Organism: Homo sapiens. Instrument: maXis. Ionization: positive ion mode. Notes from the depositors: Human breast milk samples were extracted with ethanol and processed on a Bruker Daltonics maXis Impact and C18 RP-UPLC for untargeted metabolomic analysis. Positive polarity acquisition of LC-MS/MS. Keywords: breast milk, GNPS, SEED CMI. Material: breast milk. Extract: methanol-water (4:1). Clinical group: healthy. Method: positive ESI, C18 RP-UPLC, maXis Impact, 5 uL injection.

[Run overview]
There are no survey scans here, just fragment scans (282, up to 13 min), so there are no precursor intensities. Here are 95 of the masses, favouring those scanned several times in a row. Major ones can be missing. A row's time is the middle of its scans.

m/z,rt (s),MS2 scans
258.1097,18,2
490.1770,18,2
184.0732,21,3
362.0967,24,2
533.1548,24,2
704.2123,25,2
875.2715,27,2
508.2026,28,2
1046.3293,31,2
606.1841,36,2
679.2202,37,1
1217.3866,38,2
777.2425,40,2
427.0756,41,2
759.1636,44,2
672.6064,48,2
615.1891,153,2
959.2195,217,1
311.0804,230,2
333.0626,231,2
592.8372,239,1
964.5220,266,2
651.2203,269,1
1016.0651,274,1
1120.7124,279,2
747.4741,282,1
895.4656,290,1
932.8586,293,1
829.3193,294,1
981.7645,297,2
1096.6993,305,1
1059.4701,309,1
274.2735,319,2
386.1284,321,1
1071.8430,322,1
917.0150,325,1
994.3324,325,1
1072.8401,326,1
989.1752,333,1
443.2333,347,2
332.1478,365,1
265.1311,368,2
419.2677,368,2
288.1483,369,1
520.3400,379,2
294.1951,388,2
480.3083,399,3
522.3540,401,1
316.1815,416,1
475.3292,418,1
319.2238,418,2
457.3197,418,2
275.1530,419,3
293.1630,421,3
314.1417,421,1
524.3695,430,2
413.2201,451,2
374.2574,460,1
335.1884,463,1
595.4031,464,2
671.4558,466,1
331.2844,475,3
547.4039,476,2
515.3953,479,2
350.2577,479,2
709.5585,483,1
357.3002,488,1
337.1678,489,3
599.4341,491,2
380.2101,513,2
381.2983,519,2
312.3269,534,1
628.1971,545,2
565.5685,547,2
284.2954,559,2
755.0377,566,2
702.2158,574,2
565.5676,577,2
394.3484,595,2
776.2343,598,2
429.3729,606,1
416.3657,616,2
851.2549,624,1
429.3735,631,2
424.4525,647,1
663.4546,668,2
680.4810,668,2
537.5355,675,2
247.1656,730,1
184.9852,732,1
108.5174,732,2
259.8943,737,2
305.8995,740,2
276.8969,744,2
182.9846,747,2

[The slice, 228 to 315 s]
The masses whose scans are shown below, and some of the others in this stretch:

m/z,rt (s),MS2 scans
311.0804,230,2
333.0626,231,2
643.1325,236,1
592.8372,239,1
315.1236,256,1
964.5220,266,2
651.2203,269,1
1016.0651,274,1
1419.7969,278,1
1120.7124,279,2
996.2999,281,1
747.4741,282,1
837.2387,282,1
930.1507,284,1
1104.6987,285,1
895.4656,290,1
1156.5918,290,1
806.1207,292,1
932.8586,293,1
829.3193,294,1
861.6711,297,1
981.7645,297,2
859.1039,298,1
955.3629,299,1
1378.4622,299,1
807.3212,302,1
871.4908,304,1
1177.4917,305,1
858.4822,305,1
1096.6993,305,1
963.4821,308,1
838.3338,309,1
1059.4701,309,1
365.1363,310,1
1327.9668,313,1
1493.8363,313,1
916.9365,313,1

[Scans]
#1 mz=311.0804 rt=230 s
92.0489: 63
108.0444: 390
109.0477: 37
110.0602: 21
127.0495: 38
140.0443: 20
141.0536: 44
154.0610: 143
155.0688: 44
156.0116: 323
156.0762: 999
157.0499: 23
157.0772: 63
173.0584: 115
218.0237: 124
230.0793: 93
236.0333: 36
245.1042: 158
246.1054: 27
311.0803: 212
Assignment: [M+H]+ of C12H14N4O4S, probably Sulfadimethoxine, COc1cc(NS(=O)(=O)c2ccc(N)cc2)nc(OC)n1. Likely class: Benzene and substituted derivatives.
Chance of each structure for C12H14N4O4S [M+H]+: 78% Sulfadimethoxine, COc1cc(NS(=O)(=O)c2ccc(N)cc2)nc(OC)n1; 9% sulphamoprine, COc1cc(OC)nc(NS(=O)(=O)c2ccc(N)cc2)n1; 5% Sulfadoxine, COc1ncnc(NS(=O)(=O)c2ccc(N)cc2)c1OC; 8% something else
Annotated peaks: m/z 92.0489 C6H6N+ (*c1ccc(N)cc1); m/z 108.0444 C6H6NO+; m/z 154.0610 C6H8N3O2+ (*Nc1cc(OC)nc(OC)n1); m/z 156.0116 C6H6NO2S+ (*S(=O)(=O)c1ccc(N)cc1); m/z 156.0762 C6H10N3O2+ (*Nc1cc(OC)nc(OC)n1); m/z 173.0584 C9H7N3O+•; m/z 218.0237 C6H8N3O4S+ (*S(=O)(=O)Nc1cc(OC)nc(OC)n1); m/z 245.1042 C12H13N4O2+; m/z 311.0803 precursor

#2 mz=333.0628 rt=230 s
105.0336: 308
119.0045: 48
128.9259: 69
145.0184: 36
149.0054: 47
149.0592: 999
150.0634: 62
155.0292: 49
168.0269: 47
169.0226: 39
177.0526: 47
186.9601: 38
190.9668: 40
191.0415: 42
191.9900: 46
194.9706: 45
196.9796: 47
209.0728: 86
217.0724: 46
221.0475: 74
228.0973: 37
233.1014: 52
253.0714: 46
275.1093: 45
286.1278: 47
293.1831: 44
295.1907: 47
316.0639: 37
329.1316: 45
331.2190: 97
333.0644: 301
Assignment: Appears at about the same time as scan 1, and the two masses fit one molecule, C12H14N4O4S, as [M+H]+ there and [M+Na]+ here. [M+Na]+ of C12H14N4O4S; best candidate, uncertain: Sulfadimethoxine, COc1cc(NS(=O)(=O)c2ccc(N)cc2)nc(OC)n1. This ion alone may not settle the call.
Annotated peaks: m/z 105.0336 C7H5O+; m/z 149.0054 C8H5OS+; m/z 149.0592 C9H9O2+; m/z 168.0269 C5H7NNaO4+; m/z 177.0526 C8H10NaO3+; m/z 217.0724 C10H9N4O2+; m/z 221.0475 C7H10N4NaOS+; m/z 233.1014 C9H14N4NaO2+; m/z 333.0644 precursor

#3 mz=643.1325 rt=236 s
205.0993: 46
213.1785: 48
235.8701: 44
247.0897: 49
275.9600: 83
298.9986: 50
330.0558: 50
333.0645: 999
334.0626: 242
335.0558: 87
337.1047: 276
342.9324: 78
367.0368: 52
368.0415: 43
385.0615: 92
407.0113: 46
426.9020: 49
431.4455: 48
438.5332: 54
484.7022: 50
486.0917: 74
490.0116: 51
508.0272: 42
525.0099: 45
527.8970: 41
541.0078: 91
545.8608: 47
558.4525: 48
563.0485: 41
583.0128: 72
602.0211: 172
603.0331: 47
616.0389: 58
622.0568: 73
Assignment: Tentative composition C24H28N8NaO8S2+. This scan alone may not settle the call.

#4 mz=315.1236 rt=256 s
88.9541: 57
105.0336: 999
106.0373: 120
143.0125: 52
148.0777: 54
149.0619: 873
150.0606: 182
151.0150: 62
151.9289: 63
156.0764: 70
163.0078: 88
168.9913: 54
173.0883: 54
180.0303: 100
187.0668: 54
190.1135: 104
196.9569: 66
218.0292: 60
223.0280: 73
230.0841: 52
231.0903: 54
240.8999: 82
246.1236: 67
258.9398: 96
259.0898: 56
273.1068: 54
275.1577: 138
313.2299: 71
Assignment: [M+H]+ of C18H18O5; a weak lead is Diethylene glycol dibenzoate, O=C(OCCOCCOC(=O)c1ccccc1)c1ccccc1 or something close to it. Some main peaks are unassigned, so the spectrum may be mixed.

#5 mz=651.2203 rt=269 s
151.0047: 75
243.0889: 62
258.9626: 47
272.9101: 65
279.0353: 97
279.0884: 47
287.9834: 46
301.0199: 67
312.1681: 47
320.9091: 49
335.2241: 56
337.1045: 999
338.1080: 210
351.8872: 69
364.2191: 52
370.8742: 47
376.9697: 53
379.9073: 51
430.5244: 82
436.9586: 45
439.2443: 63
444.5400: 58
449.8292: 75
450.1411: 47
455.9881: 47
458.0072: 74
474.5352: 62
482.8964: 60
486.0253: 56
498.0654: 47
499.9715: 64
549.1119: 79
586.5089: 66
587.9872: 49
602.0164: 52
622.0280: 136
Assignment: Tentative composition C36H36NaO10+.
Annotated peaks: m/z 279.0353 C9H11O10+; m/z 301.0199 C11H9O10+; m/z 337.1045 C18H18NaO5+

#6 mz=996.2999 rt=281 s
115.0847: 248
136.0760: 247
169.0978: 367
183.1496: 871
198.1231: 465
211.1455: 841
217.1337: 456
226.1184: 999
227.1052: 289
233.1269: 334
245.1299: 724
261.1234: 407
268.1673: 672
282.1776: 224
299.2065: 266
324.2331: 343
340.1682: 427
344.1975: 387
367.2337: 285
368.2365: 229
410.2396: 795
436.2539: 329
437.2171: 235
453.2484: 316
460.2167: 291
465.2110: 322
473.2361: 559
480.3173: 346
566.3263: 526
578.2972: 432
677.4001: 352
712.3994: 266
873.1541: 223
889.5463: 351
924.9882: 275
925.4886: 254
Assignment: Low-mass fragments fit 136.0760 C8H10NO+. Commonly read as 136.0760 (tyrosine immonium), though other structures fit.

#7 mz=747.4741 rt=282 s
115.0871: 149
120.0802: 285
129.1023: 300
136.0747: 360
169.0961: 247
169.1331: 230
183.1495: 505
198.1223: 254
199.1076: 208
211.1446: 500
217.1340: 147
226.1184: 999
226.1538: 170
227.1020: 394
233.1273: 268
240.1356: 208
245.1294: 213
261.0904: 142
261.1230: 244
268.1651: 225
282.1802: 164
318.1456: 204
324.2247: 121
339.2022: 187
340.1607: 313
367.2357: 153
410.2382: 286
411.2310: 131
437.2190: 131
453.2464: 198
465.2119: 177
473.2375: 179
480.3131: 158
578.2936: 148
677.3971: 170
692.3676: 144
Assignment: Low-mass fragments fit 129.1023 C6H13N2O+, 120.0802 C8H10N+, 115.0871 C5H11N2O+. Commonly read as 120.0802 (phenylalanine immonium), though other structures fit.

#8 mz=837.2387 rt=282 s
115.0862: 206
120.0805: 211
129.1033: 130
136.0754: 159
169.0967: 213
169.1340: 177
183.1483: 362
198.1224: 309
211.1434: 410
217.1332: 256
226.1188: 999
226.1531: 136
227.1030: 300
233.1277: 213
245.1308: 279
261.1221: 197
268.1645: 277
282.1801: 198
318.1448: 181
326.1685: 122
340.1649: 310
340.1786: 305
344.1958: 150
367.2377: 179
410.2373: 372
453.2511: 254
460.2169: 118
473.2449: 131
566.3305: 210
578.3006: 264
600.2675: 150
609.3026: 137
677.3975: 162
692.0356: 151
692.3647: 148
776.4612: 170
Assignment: Low-mass fragments fit 169.1340 C9H17N2O+, 120.0805 C8H10N+, 115.0862 C5H11N2O+. Commonly read as 120.0805 (phenylalanine immonium), though other structures fit.

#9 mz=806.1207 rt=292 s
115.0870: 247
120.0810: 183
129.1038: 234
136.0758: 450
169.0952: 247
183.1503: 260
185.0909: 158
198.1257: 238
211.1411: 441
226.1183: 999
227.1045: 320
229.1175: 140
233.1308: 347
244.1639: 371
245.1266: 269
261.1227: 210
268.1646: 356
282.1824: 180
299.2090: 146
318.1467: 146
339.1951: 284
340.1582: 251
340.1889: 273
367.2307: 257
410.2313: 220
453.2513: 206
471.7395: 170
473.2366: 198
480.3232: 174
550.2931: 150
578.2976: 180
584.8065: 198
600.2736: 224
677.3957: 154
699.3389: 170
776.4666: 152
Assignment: Low-mass fragments fit 136.0758 C8H10NO+, 120.0810 C8H10N+, 115.0870 C5H11N2O+. Commonly read as 136.0758 (tyrosine immonium), 120.0810 (phenylalanine immonium), though other structures fit.

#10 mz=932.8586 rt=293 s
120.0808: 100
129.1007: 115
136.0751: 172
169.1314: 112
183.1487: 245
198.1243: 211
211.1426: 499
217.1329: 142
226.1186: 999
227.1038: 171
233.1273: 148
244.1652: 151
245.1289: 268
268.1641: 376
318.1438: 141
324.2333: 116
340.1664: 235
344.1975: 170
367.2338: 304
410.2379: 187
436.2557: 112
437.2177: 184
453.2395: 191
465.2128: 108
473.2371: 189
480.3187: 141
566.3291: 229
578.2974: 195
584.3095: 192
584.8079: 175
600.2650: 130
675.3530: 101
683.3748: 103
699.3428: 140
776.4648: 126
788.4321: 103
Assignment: Tentative composition C59H114NO6+. This scan alone may not settle the call.

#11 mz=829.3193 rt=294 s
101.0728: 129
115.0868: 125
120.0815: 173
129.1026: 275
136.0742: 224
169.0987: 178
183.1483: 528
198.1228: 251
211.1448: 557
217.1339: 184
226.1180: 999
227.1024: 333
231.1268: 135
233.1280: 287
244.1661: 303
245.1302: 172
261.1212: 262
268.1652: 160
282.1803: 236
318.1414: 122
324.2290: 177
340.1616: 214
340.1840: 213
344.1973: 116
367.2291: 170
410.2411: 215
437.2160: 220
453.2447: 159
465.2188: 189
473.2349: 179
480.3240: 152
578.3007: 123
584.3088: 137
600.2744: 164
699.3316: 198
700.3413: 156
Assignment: Low-mass fragments fit 129.1026 C6H13N2O+, 120.0815 C8H10N+, 115.0868 C5H11N2O+. Commonly read as 120.0815 (phenylalanine immonium), though other structures fit.

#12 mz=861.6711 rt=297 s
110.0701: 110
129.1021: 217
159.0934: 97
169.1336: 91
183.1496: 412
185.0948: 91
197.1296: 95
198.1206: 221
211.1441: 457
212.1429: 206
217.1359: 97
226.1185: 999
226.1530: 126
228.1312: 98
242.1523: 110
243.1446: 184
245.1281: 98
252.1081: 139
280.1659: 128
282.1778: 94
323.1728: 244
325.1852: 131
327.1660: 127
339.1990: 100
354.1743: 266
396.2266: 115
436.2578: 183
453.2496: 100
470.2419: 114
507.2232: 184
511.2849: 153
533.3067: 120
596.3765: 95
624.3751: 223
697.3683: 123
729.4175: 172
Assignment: Low-mass fragments fit 169.1336 C9H17N2O+.

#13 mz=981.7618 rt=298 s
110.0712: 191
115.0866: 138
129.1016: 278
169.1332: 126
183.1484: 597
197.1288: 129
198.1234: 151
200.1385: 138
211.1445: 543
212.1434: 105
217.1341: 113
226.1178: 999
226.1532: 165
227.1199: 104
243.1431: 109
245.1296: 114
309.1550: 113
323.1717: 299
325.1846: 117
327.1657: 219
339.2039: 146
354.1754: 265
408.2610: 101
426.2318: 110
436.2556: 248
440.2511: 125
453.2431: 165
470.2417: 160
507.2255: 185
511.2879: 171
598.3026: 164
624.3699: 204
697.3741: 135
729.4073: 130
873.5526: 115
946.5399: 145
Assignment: Low-mass fragments fit 115.0866 C5H11N2O+, 110.0712 C5H8N3+. Commonly read as 110.0712 (histidine immonium), though other structures fit.

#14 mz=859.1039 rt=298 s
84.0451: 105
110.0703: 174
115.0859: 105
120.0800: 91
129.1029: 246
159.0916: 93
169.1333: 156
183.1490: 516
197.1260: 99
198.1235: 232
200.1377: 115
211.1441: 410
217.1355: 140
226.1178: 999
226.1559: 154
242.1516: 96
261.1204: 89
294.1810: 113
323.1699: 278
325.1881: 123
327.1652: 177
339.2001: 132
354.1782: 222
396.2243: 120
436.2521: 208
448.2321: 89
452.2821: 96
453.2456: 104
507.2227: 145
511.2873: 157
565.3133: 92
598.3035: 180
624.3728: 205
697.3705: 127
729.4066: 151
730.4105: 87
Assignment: Low-mass fragments fit 159.0916 C10H11N2+, 129.1029 C6H13N2O+, 120.0800 C8H10N+, 115.0859 C5H11N2O+, 84.0451 C4H6NO+.

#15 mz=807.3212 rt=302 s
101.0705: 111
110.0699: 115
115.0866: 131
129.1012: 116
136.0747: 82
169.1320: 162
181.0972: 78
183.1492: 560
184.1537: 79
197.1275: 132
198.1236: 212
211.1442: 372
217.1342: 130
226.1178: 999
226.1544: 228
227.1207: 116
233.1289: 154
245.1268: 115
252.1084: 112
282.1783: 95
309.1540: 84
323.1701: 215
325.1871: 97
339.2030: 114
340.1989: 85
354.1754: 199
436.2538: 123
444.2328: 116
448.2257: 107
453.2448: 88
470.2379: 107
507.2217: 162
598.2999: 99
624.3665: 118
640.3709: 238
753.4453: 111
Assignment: Low-mass fragments fit 115.0866 C5H11N2O+, 101.0705 C4H9N2O+.

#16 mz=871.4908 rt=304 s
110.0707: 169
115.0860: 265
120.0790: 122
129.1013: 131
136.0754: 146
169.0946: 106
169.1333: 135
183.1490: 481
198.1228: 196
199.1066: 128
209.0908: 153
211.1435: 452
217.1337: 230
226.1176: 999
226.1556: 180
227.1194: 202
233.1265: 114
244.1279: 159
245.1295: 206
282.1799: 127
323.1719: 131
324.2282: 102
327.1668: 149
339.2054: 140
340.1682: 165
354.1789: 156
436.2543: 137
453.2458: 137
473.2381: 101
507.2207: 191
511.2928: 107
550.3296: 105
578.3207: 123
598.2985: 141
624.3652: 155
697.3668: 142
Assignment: Low-mass fragments fit 115.0860 C5H11N2O+, 110.0707 C5H8N3+. Commonly read as 110.0707 (histidine immonium), though other structures fit.

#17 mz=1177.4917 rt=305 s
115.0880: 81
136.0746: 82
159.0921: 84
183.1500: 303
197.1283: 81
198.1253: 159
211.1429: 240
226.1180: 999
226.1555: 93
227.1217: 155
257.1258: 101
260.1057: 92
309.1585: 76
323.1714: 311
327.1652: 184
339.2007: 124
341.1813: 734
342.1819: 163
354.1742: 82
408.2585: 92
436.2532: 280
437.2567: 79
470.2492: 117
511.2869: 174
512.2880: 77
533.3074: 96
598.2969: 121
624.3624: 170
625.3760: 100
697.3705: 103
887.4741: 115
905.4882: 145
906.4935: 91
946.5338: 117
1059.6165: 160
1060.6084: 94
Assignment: Low-mass fragments fit 159.0921 C10H11N2+.

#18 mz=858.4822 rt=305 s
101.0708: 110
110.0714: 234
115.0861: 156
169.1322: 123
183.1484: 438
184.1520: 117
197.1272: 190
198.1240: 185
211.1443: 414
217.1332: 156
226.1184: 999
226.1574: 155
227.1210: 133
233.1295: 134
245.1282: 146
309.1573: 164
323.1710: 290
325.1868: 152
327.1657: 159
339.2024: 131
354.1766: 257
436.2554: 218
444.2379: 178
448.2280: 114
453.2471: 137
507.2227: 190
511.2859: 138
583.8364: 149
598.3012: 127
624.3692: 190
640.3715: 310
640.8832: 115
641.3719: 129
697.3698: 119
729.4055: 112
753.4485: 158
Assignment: Low-mass fragments fit 115.0861 C5H11N2O+, 101.0708 C4H9N2O+.

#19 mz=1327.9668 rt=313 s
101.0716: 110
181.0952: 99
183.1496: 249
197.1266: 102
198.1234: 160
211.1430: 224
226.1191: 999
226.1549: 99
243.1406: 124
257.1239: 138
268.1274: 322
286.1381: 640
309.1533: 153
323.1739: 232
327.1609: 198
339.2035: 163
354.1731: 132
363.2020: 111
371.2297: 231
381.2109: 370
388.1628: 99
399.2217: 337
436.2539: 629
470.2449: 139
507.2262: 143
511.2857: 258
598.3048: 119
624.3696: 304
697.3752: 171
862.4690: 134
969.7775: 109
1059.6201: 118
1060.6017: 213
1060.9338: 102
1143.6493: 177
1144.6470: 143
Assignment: Low-mass fragments fit 101.0716 C4H9N2O+.

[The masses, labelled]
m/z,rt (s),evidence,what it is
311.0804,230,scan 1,"likely Sulfadimethoxine, C12H14N4O4S [M+H]+, often an added standard"
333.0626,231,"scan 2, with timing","probably [M+Na]+ of the molecule that gives 311.0804 (likely Sulfadimethoxine), often an added standard"
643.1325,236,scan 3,tentatively C24H28N8NaO8S2+
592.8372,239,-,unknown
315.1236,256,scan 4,"tentatively Diethylene glycol dibenzoate or an isomer, C18H18O5 [M+H]+ (the spectrum may be mixed), usually a lab contaminant"
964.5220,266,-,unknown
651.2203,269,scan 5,tentatively C36H36NaO10+
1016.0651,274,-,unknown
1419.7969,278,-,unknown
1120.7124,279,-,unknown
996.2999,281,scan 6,unknown
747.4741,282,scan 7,unknown
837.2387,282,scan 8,unknown
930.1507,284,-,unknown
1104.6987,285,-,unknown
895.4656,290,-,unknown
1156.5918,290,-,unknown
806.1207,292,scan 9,unknown
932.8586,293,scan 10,tentatively C59H114NO6+
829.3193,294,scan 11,unknown
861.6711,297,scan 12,unknown
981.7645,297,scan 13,unknown
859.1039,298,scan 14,unknown
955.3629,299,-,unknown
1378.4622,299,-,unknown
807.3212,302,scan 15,unknown
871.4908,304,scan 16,unknown
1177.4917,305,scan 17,unknown
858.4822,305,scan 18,unknown
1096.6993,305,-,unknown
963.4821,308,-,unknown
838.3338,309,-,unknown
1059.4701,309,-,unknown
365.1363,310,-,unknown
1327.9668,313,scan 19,unknown
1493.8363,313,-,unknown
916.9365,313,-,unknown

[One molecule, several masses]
- At 230 s, 2 masses probably come from one molecule, likely Sulfadimethoxine (C12H14N4O4S), often an added standard: 311.0804 [M+H]+ and 333.0626 [M+Na]+.